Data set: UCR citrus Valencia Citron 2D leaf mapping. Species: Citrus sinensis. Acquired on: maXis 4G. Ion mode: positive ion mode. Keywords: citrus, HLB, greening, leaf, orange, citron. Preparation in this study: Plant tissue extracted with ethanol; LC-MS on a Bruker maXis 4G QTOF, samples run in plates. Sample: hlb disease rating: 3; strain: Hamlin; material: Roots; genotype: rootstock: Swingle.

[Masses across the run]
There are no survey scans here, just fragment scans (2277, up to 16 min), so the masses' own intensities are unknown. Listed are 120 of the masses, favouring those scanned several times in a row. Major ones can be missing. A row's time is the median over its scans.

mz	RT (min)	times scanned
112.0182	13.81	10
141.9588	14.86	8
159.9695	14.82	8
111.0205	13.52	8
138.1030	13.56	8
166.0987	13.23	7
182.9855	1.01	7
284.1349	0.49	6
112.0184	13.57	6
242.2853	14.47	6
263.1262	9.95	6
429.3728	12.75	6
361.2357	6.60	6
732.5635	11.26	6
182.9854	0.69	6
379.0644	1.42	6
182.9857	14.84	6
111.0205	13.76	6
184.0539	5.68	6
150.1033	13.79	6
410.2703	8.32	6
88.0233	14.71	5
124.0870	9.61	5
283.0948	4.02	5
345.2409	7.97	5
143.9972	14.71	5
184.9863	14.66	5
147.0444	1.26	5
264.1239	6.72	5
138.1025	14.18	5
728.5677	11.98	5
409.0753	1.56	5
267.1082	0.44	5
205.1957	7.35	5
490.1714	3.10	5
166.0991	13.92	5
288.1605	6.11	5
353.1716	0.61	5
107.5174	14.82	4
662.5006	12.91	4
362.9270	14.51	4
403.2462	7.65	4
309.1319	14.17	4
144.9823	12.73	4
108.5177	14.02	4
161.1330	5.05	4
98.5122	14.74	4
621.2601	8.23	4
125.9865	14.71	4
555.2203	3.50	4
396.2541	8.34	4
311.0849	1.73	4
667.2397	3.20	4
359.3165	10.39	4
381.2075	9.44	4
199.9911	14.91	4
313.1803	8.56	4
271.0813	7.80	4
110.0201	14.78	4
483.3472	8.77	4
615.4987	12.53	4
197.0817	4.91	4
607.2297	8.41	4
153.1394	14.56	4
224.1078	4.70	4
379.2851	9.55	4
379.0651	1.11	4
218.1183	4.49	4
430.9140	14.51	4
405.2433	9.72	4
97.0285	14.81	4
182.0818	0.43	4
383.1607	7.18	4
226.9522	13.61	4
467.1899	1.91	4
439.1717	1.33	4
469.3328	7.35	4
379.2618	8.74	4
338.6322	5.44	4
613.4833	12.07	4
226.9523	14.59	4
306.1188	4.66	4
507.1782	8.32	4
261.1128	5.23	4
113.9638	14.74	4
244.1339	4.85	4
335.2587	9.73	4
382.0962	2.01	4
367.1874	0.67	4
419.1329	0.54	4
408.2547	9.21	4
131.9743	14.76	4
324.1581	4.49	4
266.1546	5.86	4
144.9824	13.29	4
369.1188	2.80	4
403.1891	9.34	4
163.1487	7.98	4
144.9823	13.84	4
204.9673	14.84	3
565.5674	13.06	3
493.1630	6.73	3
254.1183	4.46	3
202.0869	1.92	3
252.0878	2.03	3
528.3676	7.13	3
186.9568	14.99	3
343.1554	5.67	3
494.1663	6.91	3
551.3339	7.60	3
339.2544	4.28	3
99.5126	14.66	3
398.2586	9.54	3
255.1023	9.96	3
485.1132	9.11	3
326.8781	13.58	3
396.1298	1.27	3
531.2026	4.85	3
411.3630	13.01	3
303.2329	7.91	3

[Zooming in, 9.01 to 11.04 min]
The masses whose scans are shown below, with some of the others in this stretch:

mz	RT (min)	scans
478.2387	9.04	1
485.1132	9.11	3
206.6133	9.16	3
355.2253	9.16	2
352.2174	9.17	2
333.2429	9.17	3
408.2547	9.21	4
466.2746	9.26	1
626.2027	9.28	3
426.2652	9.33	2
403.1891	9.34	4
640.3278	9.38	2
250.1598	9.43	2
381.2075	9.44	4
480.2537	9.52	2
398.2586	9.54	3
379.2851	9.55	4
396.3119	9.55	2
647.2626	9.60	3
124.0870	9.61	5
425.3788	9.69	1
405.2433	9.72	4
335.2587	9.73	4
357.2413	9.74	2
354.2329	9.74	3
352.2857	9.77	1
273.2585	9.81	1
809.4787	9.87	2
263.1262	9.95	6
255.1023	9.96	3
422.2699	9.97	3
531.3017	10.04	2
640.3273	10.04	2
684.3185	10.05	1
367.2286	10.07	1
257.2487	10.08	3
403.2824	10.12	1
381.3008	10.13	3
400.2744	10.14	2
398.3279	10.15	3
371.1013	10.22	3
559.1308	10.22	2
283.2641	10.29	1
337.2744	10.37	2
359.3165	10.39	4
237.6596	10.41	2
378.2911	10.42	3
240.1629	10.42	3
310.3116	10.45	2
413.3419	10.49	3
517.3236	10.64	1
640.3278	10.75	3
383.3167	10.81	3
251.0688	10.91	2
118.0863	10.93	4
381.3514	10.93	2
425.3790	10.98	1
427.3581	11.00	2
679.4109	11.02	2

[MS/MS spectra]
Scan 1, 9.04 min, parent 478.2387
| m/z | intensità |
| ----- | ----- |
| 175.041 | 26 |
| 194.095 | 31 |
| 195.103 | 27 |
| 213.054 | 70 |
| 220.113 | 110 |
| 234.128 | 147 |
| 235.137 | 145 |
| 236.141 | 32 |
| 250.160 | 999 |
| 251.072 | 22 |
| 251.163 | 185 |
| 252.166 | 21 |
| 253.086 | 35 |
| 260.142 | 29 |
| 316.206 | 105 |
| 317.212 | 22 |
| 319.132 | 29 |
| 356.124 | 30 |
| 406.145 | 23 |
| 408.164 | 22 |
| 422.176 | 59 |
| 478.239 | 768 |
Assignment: Formula candidates: C24H36N3O5S+, score 0.22. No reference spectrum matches.

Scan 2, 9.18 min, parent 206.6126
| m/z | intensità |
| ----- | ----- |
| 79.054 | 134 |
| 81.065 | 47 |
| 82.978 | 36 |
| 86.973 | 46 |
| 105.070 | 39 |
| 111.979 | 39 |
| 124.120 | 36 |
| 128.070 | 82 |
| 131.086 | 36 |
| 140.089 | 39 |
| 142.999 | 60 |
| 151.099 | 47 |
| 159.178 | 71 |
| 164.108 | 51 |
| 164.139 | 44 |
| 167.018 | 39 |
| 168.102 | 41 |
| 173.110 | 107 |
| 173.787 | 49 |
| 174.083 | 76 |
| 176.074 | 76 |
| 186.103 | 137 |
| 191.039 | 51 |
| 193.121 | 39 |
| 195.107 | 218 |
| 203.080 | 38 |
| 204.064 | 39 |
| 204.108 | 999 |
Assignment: No formula scored well. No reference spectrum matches.

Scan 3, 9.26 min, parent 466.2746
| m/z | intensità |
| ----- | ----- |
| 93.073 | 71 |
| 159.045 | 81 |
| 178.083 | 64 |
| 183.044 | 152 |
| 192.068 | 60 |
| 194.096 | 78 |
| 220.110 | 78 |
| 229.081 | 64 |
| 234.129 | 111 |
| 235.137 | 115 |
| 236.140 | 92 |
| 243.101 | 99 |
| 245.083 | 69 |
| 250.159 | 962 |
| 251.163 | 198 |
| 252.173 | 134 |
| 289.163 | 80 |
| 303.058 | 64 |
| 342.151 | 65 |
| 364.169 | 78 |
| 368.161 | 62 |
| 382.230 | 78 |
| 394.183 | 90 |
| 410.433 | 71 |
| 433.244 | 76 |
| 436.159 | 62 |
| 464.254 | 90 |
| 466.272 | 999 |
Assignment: Formula candidates: C24H40N3O4S+, score 0.14. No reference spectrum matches.

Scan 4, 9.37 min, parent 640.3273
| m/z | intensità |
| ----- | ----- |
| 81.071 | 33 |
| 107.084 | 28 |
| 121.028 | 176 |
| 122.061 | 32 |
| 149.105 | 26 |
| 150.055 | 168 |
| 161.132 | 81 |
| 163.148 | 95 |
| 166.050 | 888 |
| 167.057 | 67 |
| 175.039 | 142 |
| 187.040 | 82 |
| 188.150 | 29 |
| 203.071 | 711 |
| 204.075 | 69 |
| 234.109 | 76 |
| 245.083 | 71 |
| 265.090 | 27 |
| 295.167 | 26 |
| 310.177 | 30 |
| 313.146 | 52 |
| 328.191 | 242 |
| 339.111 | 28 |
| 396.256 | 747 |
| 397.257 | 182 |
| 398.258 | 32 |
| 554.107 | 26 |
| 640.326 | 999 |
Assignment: Fragments with one fitting formula: 167.057 C6H7N4O2+, 163.148 C12H19+, 121.028 C7H5O2+. No formula scored well. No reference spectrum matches.

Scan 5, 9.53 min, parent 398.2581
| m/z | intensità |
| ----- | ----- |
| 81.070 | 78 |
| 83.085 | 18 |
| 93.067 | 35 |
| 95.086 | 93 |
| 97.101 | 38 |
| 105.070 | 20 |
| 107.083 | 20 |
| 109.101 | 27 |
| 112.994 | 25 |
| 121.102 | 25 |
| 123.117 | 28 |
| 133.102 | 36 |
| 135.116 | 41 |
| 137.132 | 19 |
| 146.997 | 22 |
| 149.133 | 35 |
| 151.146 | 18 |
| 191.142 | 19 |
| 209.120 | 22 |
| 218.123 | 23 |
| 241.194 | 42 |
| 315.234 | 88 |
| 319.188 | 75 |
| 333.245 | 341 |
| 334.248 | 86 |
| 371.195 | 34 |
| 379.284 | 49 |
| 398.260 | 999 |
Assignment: Fragments with one fitting formula: 149.133 C11H17+, 123.117 C9H15+, 109.101 C8H13+, 105.070 C8H9+, 97.101 C7H13+, 95.086 C7H11+, 81.070 C6H9+. No formula scored well. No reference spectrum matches.

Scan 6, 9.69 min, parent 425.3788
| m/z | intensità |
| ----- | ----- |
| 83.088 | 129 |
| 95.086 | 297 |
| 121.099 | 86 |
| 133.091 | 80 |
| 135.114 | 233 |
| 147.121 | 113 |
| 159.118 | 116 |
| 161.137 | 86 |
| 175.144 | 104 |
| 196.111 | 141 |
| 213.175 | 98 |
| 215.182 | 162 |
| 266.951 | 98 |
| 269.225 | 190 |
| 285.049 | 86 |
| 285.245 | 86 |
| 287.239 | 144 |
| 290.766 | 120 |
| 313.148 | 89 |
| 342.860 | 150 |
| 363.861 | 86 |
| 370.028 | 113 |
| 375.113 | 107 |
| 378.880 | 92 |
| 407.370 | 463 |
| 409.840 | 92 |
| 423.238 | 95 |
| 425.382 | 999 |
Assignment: Fragments with one fitting formula: 159.118 C12H15+, 95.086 C7H11+. No formula scored well. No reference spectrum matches.

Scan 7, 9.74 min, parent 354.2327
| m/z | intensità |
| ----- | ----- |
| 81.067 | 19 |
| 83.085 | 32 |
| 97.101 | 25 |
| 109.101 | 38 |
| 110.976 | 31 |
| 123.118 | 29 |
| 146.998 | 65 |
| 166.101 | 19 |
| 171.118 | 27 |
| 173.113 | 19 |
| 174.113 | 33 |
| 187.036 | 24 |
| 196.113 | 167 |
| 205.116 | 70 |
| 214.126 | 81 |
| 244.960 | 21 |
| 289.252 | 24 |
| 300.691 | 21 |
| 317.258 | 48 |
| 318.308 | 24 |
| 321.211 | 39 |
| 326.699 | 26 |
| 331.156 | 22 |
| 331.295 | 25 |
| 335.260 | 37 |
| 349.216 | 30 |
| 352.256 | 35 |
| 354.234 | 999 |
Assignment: Fragments with one fitting formula: 97.101 C7H13+. No formula scored well. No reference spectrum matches.

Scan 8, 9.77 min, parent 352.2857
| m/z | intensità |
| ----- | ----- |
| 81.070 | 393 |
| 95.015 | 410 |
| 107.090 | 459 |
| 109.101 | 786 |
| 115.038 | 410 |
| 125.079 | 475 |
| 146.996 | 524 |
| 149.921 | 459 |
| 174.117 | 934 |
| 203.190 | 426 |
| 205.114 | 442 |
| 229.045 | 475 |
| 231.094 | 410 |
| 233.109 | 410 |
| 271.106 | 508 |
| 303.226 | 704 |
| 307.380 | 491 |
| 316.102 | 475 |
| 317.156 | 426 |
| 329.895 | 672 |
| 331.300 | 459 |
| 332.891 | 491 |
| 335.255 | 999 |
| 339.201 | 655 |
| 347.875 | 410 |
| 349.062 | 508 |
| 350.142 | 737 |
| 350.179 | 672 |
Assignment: Best ion formula, uncertain: C21H38NO3+. Much of the strong signal is not assigned to this ion.

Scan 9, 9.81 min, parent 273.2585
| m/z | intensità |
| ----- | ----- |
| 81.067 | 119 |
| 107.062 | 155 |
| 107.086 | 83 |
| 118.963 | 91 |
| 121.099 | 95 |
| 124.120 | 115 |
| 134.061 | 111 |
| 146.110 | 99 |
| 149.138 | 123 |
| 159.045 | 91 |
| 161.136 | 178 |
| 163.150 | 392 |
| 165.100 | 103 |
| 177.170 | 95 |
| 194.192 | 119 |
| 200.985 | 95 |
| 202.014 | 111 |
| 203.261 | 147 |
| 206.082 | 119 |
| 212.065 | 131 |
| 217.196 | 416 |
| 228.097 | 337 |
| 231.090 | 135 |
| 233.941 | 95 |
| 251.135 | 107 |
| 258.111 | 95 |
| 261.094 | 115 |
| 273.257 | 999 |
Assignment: Best ion formula, uncertain: C20H33+. Much of the strong signal is not assigned to this ion.

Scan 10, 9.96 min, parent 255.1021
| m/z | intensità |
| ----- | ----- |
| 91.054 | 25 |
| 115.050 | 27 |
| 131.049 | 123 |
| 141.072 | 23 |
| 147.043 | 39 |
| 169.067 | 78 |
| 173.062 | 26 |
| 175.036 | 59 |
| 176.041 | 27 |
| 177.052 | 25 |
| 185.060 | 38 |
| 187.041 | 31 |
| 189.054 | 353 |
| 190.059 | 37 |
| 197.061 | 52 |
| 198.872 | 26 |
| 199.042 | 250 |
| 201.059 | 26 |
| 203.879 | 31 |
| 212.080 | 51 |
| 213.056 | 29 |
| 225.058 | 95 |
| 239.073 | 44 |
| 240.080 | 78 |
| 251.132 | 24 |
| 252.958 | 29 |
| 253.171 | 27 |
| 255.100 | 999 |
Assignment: Fragments with one fitting formula: 131.049 C9H7O+, 91.054 C7H7+. No formula scored well. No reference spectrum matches.

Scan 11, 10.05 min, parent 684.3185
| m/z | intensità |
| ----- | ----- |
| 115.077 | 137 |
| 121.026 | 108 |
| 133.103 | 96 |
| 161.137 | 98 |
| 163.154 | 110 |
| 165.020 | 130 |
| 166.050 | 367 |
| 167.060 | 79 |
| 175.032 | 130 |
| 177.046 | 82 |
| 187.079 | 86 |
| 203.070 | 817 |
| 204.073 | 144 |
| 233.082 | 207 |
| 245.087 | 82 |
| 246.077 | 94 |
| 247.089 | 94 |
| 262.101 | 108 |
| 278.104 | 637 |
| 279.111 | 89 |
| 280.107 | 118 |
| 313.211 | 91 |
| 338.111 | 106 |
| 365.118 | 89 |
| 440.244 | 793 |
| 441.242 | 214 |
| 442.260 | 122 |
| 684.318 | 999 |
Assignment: No formula scored well. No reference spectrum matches.

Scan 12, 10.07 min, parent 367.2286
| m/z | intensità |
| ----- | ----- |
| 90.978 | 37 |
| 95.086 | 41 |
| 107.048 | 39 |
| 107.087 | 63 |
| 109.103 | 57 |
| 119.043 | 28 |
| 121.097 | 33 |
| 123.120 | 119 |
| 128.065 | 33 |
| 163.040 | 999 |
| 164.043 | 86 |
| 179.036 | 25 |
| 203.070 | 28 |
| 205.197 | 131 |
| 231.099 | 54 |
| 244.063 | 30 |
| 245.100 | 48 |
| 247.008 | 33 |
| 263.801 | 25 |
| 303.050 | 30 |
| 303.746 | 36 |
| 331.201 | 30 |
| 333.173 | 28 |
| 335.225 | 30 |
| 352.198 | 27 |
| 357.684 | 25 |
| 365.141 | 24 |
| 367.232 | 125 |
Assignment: Likely formula C24H30O3 ([M+H]+, ion C24H31O3+). (p = 0.77).
Chance of each structure for C24H30O3 [M+H]+: Umbelliprenin, CC(C)=CCCC(C)=CCCC(C)=CCOc1ccc2ccc(=O)oc2c1 0.10; CC(C)=CCCC(C)=CCCC(C)=CCOc1cccc2ccc(=O)oc12 0.07; 6-farnesyloxycoumarin, CC(C)=CCCC(C)=CCCC(C)=CCOc1ccc2oc(=O)ccc2c1 0.06; CC(C)=CCCC(C)=CCCC(C)=CCOc1cccc2oc(=O)ccc12 0.03; something else 0.74
Peak assignments: 367.232: precursor; 163.040: C9H7O3+; 107.087: C8H11+; 95.086: C7H11+

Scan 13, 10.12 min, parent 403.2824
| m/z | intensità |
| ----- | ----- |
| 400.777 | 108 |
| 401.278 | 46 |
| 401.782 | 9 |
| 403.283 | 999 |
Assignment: Best ion formula, uncertain: C23H40NaO4+. Another ion of the same compound would help confirm this.

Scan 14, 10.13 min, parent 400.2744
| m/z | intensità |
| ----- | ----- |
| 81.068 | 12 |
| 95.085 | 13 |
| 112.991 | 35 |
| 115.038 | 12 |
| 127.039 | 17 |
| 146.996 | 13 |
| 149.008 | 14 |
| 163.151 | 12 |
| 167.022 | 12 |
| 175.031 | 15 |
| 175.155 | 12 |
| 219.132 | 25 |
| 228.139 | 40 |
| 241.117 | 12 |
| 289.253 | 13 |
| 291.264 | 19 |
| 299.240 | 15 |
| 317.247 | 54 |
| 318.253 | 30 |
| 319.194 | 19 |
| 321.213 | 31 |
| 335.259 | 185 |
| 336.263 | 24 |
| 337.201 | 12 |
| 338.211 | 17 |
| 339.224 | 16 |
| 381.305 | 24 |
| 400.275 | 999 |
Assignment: Fragments with one fitting formula: 127.039 C6H7O3+, 95.085 C7H11+. No formula scored well. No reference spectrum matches.

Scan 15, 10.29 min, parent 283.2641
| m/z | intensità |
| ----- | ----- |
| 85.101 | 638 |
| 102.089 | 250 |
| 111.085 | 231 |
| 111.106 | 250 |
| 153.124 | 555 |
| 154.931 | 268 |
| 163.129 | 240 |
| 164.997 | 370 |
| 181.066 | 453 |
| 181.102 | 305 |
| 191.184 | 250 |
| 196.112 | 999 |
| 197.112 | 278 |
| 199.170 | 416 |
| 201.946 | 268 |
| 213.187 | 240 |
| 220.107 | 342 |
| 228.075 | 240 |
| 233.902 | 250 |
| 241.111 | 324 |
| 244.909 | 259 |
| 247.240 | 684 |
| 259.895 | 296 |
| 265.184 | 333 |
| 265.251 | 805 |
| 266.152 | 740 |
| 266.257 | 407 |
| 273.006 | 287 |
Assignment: Best ion formula, uncertain: C18H35O2+. Much of the strong signal is not assigned to this ion.

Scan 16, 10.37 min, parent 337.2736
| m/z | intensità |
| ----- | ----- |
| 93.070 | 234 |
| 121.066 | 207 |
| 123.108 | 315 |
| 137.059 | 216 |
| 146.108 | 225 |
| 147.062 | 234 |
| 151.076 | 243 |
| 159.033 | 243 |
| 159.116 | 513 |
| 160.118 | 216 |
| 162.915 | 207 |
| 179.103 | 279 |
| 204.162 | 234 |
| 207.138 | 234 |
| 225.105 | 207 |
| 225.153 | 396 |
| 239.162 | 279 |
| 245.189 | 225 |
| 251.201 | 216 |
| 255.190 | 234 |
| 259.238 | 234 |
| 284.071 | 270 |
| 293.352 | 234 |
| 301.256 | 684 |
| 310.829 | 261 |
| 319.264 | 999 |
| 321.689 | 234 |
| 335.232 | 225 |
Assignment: Best ion formula, uncertain: C21H37O3+. A better scan would help confirm this.

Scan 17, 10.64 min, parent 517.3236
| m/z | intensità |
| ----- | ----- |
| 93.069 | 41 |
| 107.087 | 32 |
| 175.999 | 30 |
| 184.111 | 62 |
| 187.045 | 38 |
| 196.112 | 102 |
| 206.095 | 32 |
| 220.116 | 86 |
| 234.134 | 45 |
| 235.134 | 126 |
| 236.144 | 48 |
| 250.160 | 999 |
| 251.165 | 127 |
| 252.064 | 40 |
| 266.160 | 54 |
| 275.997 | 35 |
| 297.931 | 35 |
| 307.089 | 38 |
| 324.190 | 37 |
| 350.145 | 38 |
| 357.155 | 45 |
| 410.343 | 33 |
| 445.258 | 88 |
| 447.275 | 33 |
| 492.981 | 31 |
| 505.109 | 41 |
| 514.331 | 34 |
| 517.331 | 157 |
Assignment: Likely formula C36H40N2O ([M+H]+, ion C36H41N2O+). A better scan would help confirm this. (p = 0.71).
Peak assignments: 250.160: C18H20N+; 236.144: C17H18N+; 196.112: C14H14N+; 184.111: C13H14N+; 93.069: C7H9+

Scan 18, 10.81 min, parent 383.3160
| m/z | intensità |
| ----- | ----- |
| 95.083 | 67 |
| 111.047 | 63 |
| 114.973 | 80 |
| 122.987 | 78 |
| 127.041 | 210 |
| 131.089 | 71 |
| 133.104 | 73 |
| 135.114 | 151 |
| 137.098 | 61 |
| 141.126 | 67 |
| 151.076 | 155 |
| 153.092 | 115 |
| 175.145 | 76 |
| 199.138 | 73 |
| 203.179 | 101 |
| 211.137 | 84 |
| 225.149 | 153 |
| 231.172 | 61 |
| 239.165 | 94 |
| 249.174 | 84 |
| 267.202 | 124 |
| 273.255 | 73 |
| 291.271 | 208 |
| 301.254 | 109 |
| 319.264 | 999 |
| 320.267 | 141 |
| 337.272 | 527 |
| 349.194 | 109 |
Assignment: Fragments with one fitting formula: 153.092 C9H13O2+, 151.076 C9H11O2+. No formula scored well. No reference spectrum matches.

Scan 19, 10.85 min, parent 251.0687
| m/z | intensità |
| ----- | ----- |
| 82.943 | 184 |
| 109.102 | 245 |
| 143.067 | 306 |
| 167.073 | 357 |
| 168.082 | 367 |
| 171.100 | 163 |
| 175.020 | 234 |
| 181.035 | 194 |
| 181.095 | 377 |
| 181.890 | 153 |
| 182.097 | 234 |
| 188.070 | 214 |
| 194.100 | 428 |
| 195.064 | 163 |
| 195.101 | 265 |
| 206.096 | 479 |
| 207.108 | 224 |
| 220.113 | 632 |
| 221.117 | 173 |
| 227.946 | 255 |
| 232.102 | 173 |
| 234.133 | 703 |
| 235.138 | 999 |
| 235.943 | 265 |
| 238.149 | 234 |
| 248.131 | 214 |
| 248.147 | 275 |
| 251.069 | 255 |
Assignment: The ion is C14H12NaO3+. Another ion of the same compound would help confirm this. Much of the strong signal is not assigned to this ion.

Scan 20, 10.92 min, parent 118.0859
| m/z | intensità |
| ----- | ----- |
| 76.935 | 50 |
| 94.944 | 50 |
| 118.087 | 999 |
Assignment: Likely inorganic or metal-containing ion. A better scan would help confirm this. (p = 0.60)

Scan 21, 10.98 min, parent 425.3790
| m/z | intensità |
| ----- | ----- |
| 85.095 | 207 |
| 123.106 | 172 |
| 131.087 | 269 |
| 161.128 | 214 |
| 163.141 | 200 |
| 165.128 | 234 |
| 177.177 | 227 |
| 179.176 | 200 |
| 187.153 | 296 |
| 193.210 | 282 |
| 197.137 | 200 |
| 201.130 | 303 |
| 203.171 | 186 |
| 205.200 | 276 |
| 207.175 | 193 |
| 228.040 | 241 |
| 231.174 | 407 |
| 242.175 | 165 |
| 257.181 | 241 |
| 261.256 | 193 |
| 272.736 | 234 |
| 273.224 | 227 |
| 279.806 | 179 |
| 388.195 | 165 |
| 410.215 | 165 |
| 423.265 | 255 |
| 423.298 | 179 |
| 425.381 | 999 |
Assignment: Best ion formula, uncertain: C30H49O+. Much of the strong signal is not assigned to this ion.

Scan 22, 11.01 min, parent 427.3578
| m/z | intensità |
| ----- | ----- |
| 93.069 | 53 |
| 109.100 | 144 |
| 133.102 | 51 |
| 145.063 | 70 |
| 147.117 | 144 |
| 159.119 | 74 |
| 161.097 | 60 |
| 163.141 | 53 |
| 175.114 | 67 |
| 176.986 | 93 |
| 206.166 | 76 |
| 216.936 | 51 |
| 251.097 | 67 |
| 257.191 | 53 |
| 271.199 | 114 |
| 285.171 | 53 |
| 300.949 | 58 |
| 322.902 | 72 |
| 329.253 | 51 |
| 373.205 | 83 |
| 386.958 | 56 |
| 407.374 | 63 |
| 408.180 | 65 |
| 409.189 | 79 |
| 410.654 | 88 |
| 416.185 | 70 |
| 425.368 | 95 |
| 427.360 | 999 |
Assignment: Best ion formula, uncertain: C29H47O2+. A better scan would help confirm this.

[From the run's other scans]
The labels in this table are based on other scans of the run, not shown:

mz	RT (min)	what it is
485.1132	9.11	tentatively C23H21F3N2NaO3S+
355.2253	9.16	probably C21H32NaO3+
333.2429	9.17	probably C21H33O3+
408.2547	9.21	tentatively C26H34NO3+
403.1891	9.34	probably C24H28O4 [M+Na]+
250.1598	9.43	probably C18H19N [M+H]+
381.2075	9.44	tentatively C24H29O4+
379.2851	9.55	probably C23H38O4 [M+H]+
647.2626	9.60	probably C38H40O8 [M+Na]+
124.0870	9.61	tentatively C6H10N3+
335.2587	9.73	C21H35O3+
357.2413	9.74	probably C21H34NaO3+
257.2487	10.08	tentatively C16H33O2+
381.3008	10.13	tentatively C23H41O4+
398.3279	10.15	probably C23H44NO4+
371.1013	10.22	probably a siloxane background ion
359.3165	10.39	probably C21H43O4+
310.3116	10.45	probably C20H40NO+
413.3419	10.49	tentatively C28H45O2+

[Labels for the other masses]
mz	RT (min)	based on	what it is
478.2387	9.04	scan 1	not assigned
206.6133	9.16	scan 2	not assigned
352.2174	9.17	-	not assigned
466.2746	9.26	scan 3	not assigned
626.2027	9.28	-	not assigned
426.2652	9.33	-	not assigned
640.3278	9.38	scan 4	not assigned
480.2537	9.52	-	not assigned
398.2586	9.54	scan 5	not assigned
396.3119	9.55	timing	probably [M+NH4]+ of the molecule that gives 379.2851 (C23H38O4)
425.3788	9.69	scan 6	not assigned
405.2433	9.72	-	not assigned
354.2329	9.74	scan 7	not assigned
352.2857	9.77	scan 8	tentatively C21H38NO3+ (the spectrum may be mixed)
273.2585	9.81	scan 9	tentatively C20H33+ (the spectrum may be mixed)
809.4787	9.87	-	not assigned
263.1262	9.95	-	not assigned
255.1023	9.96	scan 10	not assigned
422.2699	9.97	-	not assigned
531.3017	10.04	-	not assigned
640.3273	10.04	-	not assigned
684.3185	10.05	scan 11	not assigned
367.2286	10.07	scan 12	probably C24H30O3 [M+H]+
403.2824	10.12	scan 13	tentatively C23H40NaO4+
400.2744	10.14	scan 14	not assigned
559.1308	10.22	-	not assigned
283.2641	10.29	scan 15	tentatively C18H35O2+ (the spectrum may be mixed)
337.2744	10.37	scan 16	tentatively C21H37O3+
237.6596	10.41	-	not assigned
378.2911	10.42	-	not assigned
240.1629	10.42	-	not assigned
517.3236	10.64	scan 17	probably C36H40N2O [M+H]+
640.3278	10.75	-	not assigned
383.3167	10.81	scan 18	not assigned
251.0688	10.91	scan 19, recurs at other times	probably C14H12NaO3+ (the spectrum may be mixed) (perhaps background, or a peak's tail)
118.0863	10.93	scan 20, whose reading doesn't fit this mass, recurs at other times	not assigned (perhaps background, or a peak's tail)
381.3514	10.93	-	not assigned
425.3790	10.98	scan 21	tentatively C30H49O+ (the spectrum may be mixed)
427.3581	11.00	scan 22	tentatively C29H47O2+
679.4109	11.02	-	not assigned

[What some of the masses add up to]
- At 9.55 min, 2 masses probably come from one molecule, C23H38O4: 379.2851 [M+H]+ and 396.3119 [M+NH4]+.